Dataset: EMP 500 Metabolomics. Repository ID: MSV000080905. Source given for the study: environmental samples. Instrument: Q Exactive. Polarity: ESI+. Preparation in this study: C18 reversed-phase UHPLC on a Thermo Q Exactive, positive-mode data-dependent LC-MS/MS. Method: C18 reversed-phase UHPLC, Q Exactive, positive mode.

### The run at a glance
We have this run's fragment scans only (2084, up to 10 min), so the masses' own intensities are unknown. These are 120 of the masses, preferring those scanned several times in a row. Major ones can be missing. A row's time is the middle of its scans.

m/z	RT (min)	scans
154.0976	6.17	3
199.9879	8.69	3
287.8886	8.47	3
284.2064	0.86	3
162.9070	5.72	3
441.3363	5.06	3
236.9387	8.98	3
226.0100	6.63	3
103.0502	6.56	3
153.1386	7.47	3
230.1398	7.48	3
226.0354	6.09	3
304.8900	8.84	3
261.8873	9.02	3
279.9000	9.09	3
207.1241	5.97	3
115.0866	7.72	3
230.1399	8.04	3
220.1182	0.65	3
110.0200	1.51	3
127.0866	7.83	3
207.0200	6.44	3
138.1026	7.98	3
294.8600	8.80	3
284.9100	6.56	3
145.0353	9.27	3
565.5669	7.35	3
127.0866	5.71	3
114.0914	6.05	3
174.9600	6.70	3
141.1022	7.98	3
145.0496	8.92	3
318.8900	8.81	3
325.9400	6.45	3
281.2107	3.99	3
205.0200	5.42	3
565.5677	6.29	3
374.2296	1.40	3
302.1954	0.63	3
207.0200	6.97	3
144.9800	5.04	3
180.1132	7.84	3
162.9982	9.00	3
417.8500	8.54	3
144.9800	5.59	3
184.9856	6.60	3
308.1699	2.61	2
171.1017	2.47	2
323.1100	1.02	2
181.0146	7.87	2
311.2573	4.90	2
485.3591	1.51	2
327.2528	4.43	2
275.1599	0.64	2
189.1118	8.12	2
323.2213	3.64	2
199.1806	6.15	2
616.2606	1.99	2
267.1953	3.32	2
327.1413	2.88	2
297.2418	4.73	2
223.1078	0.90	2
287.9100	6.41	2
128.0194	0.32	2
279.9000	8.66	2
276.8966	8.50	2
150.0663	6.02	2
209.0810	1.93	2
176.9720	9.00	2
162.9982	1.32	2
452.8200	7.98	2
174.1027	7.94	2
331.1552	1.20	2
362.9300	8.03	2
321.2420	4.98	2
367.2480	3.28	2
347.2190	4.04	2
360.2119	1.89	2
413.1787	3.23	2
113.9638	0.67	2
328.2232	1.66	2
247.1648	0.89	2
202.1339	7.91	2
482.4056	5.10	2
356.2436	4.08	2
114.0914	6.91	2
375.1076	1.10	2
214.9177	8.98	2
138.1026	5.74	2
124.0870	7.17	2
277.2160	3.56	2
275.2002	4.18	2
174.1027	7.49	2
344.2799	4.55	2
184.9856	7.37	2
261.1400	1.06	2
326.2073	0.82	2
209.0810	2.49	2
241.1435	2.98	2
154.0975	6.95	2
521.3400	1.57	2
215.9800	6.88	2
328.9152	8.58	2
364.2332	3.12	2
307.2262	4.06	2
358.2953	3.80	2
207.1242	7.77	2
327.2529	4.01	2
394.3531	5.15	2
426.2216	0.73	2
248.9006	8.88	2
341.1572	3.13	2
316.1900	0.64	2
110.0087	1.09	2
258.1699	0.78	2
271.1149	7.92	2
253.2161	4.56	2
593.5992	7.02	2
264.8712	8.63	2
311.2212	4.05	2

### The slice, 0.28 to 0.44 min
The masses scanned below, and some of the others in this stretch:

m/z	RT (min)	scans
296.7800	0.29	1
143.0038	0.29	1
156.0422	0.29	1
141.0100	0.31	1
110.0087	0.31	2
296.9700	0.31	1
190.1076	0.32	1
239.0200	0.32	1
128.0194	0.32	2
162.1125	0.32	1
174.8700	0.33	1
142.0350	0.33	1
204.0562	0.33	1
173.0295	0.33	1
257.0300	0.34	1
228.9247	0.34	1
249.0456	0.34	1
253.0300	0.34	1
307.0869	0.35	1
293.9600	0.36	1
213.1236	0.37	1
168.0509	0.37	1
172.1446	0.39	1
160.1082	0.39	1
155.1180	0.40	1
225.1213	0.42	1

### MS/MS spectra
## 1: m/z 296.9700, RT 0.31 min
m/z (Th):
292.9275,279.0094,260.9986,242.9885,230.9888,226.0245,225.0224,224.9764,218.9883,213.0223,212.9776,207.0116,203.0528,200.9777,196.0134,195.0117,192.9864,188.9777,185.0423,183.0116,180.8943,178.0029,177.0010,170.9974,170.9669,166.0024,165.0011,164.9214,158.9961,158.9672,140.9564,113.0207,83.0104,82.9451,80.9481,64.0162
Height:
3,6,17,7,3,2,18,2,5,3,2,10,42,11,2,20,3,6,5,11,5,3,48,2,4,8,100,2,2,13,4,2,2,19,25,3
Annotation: Likely calcium adduct ion: CaC5H9N2O8S+. Confidence 0.51.

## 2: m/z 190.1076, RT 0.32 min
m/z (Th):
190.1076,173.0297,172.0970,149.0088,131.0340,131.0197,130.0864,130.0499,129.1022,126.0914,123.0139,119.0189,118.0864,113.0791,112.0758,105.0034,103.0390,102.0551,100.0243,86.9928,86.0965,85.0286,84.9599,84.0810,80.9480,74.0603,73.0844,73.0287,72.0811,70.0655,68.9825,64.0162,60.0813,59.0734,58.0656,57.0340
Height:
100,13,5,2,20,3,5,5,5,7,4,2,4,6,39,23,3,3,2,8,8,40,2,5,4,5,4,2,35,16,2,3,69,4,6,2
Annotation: Fragment formulas: 131.0340 C5H7O4+, 112.0758 C6H10NO+, 85.0286 C4H5O2+, 72.0811 C4H10N+, 70.0655 C4H8N+, 60.0813 C3H10N+. Composition C8H16NO4+; not identified further. Confidence 1.00.

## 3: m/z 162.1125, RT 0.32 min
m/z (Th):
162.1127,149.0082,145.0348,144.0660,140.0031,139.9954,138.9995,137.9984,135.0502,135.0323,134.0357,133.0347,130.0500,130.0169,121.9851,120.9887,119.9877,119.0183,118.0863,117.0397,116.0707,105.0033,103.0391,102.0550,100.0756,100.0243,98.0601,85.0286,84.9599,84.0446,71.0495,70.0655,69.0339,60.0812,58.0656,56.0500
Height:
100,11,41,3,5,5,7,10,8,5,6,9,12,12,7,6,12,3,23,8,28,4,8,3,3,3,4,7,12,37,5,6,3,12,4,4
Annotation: Precursor loses C2H6O to 116.0707, C3H9N to 103.0391, C3H9NO2 to 71.0495. Assigned ions: 118.0863 C5H12NO2+, 116.0707 C5H10NO2+, 84.0446 C4H6NO+, 60.0812 C3H10N+. Best ion formula, uncertain: C7H16NO3+.

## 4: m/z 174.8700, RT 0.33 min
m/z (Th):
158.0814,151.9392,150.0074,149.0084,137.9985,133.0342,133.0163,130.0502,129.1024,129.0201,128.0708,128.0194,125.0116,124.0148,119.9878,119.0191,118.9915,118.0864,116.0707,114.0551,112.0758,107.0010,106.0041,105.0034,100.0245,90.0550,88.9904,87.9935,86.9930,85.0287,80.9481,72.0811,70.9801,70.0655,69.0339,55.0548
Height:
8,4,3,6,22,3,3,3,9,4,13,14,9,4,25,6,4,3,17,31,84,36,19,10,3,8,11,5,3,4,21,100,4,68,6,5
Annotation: Reads as inorganic or metal-containing ion. A better scan would help confirm this. Confidence 0.71.

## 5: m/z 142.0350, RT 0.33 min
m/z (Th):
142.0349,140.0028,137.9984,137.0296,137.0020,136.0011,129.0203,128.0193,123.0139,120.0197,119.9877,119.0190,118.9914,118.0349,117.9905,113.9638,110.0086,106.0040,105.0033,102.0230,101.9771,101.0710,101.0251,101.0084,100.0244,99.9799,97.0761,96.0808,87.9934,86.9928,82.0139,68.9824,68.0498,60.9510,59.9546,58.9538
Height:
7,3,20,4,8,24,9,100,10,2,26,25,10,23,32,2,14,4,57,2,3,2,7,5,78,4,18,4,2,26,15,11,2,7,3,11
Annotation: Likely magnesium adduct ion: MgC4H8NO3+. Confidence 0.70.

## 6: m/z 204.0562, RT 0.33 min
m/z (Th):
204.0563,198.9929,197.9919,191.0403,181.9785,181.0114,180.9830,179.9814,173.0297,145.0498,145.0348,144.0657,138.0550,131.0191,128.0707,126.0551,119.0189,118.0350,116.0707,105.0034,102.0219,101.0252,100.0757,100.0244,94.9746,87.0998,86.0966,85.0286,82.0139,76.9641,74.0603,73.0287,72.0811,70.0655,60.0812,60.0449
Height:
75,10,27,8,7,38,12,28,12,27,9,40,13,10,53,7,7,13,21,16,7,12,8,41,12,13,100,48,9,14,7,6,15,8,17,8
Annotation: Small ions: 144.0657 C6H10NO3+.

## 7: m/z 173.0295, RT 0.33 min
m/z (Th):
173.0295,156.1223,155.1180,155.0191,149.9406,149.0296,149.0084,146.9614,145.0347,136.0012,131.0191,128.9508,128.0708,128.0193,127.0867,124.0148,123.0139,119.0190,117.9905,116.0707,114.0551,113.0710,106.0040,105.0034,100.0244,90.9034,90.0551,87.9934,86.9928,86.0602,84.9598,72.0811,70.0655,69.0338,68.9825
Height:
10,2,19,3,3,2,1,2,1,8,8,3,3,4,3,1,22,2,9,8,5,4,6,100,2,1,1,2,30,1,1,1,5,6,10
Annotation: Tentative formulas, best first: C4H5N4O4+, score 0.30.

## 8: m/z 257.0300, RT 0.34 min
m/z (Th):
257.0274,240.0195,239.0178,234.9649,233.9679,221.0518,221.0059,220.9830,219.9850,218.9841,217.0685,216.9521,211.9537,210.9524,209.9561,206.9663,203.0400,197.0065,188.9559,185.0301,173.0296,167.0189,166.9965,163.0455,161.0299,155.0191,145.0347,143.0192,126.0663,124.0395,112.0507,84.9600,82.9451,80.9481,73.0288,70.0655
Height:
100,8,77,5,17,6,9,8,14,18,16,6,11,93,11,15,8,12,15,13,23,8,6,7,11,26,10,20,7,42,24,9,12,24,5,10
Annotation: Small ions: 73.0288 C3H5O2+.

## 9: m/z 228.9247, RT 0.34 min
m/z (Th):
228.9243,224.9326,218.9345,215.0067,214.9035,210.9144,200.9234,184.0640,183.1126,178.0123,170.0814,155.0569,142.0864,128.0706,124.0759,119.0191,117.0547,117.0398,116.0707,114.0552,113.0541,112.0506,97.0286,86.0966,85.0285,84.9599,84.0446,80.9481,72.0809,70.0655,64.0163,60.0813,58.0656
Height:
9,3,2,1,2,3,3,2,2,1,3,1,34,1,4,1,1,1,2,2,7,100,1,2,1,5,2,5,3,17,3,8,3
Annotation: Reads as inorganic or metal-containing ion. A better scan would help confirm this. Confidence 0.78.

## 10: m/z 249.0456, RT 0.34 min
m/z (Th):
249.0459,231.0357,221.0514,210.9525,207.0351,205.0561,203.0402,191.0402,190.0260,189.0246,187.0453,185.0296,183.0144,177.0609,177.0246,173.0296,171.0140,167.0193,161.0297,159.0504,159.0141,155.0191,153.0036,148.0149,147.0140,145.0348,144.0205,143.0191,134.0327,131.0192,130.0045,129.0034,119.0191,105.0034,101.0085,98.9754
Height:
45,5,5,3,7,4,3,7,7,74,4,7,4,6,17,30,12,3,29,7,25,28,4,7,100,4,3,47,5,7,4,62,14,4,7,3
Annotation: Precursor loses C2H4O2 to 189.0246. Tentative formulas, best first: C6H9N4O7+, score 0.15.

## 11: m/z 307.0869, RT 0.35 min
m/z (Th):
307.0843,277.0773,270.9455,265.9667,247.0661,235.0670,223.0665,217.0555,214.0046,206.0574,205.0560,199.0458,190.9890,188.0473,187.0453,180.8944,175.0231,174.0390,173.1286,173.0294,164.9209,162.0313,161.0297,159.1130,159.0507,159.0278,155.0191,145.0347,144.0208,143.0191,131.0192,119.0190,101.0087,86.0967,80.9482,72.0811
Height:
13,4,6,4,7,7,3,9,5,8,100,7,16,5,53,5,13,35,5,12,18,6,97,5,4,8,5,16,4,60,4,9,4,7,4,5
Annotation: Precursor loses C6H10O4 to 161.0297, C6H10O5 to 145.0347. Small ions: 86.0967 C5H12N+, 72.0811 C4H10N+.

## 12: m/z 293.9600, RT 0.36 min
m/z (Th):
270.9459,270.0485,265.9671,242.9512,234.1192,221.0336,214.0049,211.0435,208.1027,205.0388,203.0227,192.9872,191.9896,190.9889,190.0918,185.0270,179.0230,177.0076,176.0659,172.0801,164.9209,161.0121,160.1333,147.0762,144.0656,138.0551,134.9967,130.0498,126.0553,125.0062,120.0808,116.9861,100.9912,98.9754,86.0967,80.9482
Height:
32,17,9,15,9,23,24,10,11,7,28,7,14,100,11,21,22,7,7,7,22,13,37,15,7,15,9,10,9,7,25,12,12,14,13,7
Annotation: Reads as inorganic or metal-containing ion. A better scan would help confirm this. Confidence 0.61.

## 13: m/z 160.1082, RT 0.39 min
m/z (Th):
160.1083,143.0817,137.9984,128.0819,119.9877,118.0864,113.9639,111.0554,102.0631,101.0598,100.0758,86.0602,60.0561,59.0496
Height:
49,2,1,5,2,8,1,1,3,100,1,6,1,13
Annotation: Assigned product ions: 118.0864 C5H12NO2+, 101.0598 C5H9O2+, 59.0496 C3H7O+. Ion C6H14N3O2+, likely [M+H]+ of C6H13N3O2; structure open. Confidence 0.97.
Possible structures for C6H13N3O2 [M+H]+ (probability): Guanidinobutyric acid methyl ester, COC(=O)CCCNC(=N)N (0.37) | delta-guanidinovaleric acid, N=C(N)NCCCCC(=O)O (0.07) | other (0.56)

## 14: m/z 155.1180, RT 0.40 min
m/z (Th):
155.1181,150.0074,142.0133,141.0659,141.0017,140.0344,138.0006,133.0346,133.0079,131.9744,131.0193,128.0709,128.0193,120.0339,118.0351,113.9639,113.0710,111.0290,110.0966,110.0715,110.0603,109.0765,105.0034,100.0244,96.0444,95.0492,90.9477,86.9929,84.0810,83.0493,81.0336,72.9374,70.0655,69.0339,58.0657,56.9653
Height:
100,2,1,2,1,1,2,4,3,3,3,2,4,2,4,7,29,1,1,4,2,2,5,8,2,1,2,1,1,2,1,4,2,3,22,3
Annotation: Precursor loses C3H6 to 113.0710. Peaks explained: 113.0710 C5H9N2O+, 69.0339 C4H5O+, 58.0657 C3H8N+. Ion C8H15N2O+, likely [M+H]+ of C8H14N2O; structure open. Confidence 0.84.

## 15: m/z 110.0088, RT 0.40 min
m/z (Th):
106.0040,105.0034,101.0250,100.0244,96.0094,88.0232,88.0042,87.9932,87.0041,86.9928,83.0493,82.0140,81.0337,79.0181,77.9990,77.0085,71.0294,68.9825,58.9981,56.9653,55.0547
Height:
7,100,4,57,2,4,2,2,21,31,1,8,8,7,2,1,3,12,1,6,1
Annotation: Likely magnesium adduct ion: MgC3H4NO2+. Confidence 0.88.

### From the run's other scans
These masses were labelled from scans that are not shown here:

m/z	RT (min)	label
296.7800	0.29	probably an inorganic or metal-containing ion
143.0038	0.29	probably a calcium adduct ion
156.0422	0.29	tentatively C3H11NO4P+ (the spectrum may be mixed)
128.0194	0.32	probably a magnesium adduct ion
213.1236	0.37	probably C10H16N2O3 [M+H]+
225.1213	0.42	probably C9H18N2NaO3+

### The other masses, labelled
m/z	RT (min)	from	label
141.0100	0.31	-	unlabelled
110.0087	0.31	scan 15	probably a magnesium adduct ion
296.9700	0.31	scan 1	probably a calcium adduct ion
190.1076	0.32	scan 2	C8H16NO4+
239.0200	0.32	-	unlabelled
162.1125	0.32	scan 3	tentatively C7H16NO3+
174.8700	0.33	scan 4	probably an inorganic or metal-containing ion
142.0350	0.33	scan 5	probably a magnesium adduct ion
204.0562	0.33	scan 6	unlabelled
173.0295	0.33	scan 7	unlabelled
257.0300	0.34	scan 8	unlabelled
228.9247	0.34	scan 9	probably an inorganic or metal-containing ion
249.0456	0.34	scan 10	unlabelled
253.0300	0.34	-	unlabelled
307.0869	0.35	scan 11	unlabelled
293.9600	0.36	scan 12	probably an inorganic or metal-containing ion
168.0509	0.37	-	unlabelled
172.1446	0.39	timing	probably [M+NH4]+ of the molecule that gives 155.1180 (C8H14N2O)
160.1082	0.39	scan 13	probably C6H13N3O2 [M+H]+
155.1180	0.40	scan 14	probably C8H14N2O [M+H]+

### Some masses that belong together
- At 0.40 min, 2 masses probably come from one molecule, C8H14N2O: 155.1180 [M+H]+ and 172.1446 [M+NH4]+.